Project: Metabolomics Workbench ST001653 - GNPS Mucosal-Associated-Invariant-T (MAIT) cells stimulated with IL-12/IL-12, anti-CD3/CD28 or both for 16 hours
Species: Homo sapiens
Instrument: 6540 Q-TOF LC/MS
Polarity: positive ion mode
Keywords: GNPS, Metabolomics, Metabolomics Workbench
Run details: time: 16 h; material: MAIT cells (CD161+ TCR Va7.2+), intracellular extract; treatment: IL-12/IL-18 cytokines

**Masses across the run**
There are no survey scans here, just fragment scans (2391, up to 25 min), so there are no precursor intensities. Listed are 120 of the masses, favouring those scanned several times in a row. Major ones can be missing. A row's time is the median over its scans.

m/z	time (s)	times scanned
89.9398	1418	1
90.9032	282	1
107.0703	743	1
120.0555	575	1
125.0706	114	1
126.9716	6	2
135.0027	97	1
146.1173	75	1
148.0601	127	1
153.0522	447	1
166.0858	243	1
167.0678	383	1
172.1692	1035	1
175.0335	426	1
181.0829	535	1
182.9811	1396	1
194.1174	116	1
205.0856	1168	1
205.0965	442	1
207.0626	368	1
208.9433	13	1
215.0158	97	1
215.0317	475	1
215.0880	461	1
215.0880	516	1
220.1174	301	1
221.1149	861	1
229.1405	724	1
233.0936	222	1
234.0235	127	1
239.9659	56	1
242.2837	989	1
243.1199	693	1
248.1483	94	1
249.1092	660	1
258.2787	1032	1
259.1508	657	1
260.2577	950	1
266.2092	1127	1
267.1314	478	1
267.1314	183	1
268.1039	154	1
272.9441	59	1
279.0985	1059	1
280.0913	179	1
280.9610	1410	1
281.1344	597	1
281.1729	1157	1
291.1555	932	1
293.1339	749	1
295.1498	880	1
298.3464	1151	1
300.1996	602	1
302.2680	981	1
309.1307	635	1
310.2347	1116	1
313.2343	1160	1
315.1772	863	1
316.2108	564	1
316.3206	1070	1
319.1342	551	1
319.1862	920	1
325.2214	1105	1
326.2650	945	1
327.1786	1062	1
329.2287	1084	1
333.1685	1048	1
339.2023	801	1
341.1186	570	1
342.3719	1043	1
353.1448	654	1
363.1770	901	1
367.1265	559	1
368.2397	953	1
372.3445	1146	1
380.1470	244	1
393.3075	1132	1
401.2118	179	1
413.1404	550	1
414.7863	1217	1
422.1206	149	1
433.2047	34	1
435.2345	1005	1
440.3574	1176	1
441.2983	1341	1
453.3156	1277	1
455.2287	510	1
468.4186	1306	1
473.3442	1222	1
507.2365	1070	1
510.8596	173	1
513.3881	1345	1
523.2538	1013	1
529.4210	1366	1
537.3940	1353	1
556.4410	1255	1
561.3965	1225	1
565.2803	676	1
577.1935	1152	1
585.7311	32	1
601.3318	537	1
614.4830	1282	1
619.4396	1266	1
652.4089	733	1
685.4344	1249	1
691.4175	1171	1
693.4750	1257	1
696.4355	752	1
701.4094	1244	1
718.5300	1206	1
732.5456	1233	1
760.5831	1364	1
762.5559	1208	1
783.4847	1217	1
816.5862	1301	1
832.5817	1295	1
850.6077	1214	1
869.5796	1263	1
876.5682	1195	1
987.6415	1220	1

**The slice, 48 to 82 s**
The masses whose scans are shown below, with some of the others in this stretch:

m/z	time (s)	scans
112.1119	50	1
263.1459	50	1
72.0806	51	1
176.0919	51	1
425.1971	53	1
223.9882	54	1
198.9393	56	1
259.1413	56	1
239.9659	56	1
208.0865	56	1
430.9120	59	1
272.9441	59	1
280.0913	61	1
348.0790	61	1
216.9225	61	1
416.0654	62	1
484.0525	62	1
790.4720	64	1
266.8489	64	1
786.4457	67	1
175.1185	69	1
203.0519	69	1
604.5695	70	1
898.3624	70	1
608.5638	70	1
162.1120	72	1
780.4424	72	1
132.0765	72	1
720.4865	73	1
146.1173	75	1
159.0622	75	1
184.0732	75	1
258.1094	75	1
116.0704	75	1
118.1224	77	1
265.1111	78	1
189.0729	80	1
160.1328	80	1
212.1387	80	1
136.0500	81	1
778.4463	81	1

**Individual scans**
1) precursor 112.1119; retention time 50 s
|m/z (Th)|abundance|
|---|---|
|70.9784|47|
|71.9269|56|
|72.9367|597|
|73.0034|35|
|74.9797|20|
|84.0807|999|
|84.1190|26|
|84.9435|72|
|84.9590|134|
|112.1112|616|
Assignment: Ion formula C7H14N+; adduct and structure open. Possibly formed in the source. Estimated probability 1.00.
Fragment ions: 84.0807 C5H10N+ loss of C2H4; 112.1112 C7H14N+ (precursor)

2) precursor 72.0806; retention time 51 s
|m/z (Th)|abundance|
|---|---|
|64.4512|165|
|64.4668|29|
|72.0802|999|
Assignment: Ion formula C4H10N+; adduct and structure open. A better scan would help confirm this.

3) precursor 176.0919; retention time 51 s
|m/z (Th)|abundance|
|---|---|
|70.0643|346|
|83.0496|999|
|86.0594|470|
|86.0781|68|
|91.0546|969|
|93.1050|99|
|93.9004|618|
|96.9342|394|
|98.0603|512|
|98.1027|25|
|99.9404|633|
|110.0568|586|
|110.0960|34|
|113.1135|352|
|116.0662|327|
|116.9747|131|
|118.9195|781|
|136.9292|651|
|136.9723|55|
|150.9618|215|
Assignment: C7H14NO4+; most likely C7H13NO4 as [M+H]+. No structure assigned. Much of the strong signal is not assigned to this ion.

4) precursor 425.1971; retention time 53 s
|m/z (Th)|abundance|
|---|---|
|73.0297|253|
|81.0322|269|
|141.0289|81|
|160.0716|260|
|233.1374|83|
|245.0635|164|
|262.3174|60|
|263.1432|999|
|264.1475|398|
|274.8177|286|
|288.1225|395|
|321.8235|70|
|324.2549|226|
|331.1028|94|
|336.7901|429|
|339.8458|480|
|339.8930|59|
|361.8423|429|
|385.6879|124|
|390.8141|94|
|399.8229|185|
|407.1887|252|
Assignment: Mass differences fit C6H10O5 to 263.1432. Small ions: 141.0289 C5H5N2O3+.

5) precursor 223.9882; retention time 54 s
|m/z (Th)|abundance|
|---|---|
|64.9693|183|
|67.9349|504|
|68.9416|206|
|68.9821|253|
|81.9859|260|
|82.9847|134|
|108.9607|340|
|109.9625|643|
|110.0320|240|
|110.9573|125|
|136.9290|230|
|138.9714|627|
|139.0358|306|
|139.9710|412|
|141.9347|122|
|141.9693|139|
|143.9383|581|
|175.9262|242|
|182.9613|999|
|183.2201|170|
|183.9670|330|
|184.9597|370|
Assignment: Reads as inorganic or metal-containing ion. Estimated probability 0.65.

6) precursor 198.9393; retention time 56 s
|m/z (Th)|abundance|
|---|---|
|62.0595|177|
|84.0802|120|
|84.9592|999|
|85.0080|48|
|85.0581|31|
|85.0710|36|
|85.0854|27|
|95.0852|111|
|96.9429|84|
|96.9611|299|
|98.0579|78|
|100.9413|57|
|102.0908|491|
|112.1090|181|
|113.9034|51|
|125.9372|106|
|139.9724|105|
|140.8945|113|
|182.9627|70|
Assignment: Unassigned.

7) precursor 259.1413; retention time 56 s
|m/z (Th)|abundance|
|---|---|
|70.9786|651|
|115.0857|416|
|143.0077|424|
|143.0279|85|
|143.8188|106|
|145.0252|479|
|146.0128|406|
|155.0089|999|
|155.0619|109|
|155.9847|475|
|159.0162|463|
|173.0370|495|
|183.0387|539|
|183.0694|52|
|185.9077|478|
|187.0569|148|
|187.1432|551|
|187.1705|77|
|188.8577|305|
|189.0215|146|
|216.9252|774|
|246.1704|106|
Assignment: Small ions: 115.0857 C5H11N2O+.

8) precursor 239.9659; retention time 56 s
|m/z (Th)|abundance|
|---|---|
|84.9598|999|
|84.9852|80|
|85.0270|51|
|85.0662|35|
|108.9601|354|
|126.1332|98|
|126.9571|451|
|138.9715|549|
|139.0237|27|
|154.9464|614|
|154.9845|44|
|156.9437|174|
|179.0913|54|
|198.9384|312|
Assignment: Reads as inorganic or metal-containing ion. Estimated probability 0.65.

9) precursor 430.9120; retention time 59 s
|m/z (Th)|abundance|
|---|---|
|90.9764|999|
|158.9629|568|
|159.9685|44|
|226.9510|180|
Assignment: Reads as salt cluster ion. Estimated probability 0.80.

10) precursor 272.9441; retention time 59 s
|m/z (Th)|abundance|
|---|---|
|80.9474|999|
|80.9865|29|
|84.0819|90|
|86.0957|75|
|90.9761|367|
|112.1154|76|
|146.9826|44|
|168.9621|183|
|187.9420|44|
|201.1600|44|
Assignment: Reads as inorganic or metal-containing ion. Estimated probability 0.80.

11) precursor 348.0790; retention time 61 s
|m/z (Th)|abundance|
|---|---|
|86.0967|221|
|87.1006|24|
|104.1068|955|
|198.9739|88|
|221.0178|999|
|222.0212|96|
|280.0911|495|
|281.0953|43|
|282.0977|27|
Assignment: Small ions: 104.1068 C5H14NO+, 86.0967 C5H12N+.

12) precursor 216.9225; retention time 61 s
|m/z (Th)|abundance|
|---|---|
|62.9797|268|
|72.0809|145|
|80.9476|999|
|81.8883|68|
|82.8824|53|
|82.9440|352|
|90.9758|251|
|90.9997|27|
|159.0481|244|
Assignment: Likely salt cluster ion: C2O2ClF3Na3+. Estimated probability 0.97.

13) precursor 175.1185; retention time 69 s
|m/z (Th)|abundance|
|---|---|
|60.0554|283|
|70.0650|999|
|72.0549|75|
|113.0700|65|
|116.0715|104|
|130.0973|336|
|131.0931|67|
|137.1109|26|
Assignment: [M+H]+ of C6H14N4O2; a weak lead is Arginine, NC(N)=NCCCC(N)C(=O)O or something close to it. Estimated probability 0.50.
Candidates for C6H14N4O2 [M+H]+, with the chance of each: Arginine, NC(N)=NCCCC(N)C(=O)O, p=0.33; other, p=0.67
Fragment ions: 70.0650 C4H8N+; 113.0700 C5H9N2O+ loss of CH6N2O; 116.0715 C5H10NO2+ loss of CH5N3; 130.0973 C5H12N3O+ loss of CH3NO; 131.0931 C4H11N4O+ loss of C2H4O

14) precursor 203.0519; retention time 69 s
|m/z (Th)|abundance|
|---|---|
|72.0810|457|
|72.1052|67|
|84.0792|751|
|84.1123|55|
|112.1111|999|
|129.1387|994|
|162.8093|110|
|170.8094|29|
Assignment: No confident match or formula.

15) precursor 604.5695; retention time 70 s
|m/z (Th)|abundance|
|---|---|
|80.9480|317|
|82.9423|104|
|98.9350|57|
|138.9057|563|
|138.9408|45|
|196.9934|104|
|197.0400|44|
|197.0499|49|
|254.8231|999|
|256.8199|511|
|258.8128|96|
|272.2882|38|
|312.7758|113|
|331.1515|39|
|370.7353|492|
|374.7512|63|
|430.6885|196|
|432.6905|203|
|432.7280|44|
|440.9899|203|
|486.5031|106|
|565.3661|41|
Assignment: Reads as inorganic or metal-containing ion. Estimated probability 0.65.

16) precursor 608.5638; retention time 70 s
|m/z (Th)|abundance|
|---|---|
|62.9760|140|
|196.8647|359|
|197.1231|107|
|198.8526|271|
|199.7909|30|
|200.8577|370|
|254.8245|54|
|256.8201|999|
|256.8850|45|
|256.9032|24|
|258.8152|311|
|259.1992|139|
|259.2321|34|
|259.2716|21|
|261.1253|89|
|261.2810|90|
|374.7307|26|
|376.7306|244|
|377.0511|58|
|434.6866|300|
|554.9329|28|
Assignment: Reads as inorganic or metal-containing ion. Estimated probability 0.65.

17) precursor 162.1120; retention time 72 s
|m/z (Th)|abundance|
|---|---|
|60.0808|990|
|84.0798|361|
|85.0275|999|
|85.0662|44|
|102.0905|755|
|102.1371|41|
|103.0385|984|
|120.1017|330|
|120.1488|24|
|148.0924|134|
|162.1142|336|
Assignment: Ion formula C7H16NO3+; adduct and structure open. Estimated probability 1.00.
Fragment ions: 60.0808 C3H10N+; 84.0798 C5H10N+ loss of C2H6O3; 85.0275 C4H5O2+; 102.0905 C5H12NO+ loss of C2H4O2; 103.0385 C4H7O3+ loss of C3H9N; 120.1017 C5H14NO2+ loss of C2H2O

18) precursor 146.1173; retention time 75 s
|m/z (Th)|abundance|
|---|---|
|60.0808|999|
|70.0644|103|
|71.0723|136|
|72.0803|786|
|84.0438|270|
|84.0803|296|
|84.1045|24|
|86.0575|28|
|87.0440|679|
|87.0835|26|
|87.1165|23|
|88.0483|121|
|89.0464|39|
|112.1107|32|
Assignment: Ion formula C7H16NO2+; adduct and structure open. Estimated probability 1.00.
Fragment ions: 60.0808 C3H10N+ loss of C4H6O2; 70.0644 C4H8N+ loss of C3H8O2; 72.0803 C4H10N+ loss of C3H6O2; 84.0438 C4H6NO+; 84.0803 C5H10N+ loss of C2H6O2; 87.0440 C4H7O2+ loss of C3H9N

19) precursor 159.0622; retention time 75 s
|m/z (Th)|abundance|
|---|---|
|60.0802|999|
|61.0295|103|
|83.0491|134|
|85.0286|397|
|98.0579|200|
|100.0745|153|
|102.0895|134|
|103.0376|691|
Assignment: Small ions: 85.0286 C4H5O2+.

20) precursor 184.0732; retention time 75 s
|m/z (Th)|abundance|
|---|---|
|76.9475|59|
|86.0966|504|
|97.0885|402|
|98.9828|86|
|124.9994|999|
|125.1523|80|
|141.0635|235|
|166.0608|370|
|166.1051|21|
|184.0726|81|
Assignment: Ion formula C5H15NO4P+; adduct and structure open. Estimated probability 1.00.
Fragment ions: 86.0966 C5H12N+ loss of H3PO4; 124.9994 C2H6O4P+ loss of C3H9N; 184.0726 C5H15NO4P+ (precursor)

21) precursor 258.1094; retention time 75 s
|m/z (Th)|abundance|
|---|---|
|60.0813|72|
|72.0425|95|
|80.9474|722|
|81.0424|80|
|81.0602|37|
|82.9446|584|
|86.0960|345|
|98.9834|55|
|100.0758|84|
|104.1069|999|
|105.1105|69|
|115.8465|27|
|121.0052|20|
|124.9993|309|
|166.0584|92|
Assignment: Ion formula C8H21NO6P+; adduct and structure open. Estimated probability 1.00.
Fragment ions: 60.0813 C3H10N+; 86.0960 C5H12N+; 98.9834 H4O4P+; 100.0758 C5H10NO+; 104.1069 C5H14NO+; 124.9993 C2H6O4P+

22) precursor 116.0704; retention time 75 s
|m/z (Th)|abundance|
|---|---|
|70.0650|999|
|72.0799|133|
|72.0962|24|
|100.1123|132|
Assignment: C5H10NO2+; most likely C5H9NO2 as [M+H]+. No structure assigned. Estimated probability 0.95. Likely class: Carboxylic acids and derivatives.
Candidates for C5H9NO2 [M+H]+, with the chance of each: Proline, O=C(O)C1CCCN1, p=0.34; other, p=0.66
Fragment ions: 70.0650 C4H8N+ loss of CH2O2; 72.0799 C4H10N+ loss of CO2

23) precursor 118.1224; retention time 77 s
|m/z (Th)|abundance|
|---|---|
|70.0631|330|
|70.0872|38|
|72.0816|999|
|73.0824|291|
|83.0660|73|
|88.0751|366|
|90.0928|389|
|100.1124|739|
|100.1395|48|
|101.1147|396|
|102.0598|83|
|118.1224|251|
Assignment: [M+H]+ of C6H15NO: N,N-Diethylethanolamine, CCN(CC)CCO. A better scan would help confirm this. Estimated probability 0.91.
Candidates for C6H15NO [M+H]+, with the chance of each: N,N-Diethylethanolamine, CCN(CC)CCO, p=0.91; other, p=0.09
Fragment ions: 72.0816 C4H10N+ loss of C2H6O; 88.0751 C4H10NO+ loss of C2H6; 100.1124 C6H14N+ loss of H2O; 118.1224 C6H16NO+ (precursor)

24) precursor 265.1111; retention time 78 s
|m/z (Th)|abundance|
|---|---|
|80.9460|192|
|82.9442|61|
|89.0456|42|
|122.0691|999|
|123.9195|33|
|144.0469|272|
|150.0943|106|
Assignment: Ion formula C12H17N4OS+; adduct and structure open. A better scan would help confirm this. Much of the strong signal is not assigned to this ion.

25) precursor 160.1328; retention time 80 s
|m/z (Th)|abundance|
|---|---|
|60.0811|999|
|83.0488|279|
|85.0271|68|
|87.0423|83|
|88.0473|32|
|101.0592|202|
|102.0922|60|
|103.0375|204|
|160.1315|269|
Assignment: Tentatively (2-hydroxy-4-oxopentyl)-trimethylazanium, CC(=O)CC(O)C[N+](C)(C)C (C8H18NO2, [M]+). Estimated probability 0.55. Likely class: Organonitrogen compounds.
Candidates, with the chance of each: (2-hydroxy-4-oxopentyl)-trimethylazanium, CC(=O)CC(O)C[N+](C)(C)C as [M]+, p=0.55; 4-aminovaleric acid betaine, CC(CCC(=O)[O-])[N+](C)(C)C as [M+H]+, p=0.04; other, p=0.41
Fragment ions: 60.0811 C3H10N+; 83.0488 C5H7O+; 101.0592 C5H9O2+ loss of C3H9N; 160.1315 C8H18NO2+ (precursor)

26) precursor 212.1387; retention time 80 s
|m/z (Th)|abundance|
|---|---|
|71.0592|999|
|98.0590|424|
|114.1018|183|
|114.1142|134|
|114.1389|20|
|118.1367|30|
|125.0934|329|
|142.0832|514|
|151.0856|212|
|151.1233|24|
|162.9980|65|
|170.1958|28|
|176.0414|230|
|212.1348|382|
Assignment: Ion formula C10H18N3O2+; adduct and structure open. A better scan would help confirm this.

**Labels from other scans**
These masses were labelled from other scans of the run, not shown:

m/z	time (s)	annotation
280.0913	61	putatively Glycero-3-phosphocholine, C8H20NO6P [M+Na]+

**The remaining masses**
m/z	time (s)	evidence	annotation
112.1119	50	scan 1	C7H14N+
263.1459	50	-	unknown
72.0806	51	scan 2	probably C4H10N+
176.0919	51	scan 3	probably C7H13NO4 [M+H]+ (the spectrum may be mixed)
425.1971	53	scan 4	unknown
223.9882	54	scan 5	probably an inorganic or metal-containing ion
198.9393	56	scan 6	unknown
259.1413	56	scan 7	unknown
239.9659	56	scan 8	probably an inorganic or metal-containing ion
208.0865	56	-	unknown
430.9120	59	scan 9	probably a salt cluster ion
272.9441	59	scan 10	probably an inorganic or metal-containing ion
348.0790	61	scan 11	unknown
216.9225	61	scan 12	probably a salt cluster ion
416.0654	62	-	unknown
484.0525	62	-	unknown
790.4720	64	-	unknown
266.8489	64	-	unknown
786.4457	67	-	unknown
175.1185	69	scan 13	tentatively Arginine or an isomer, C6H14N4O2 [M+H]+
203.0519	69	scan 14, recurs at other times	unknown (perhaps background, or a peak's tail)
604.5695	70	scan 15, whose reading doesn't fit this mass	unknown
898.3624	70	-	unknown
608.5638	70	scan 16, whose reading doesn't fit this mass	unknown
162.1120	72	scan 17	C7H16NO3+
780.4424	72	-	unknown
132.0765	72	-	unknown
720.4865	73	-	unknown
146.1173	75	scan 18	C7H16NO2+
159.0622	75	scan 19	unknown
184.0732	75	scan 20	C5H15NO4P+
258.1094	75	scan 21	C8H21NO6P+
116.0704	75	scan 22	probably C5H9NO2 [M+H]+
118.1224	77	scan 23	likely N,N-Diethylethanolamine, C6H15NO [M+H]+, usually a lab contaminant
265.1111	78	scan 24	probably C12H17N4OS+ (the spectrum may be mixed)
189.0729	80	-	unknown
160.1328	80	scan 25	tentatively (2-hydroxy-4-oxopentyl)-trimethylazanium, C8H18NO2 [M]+
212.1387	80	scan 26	probably C10H18N3O2+
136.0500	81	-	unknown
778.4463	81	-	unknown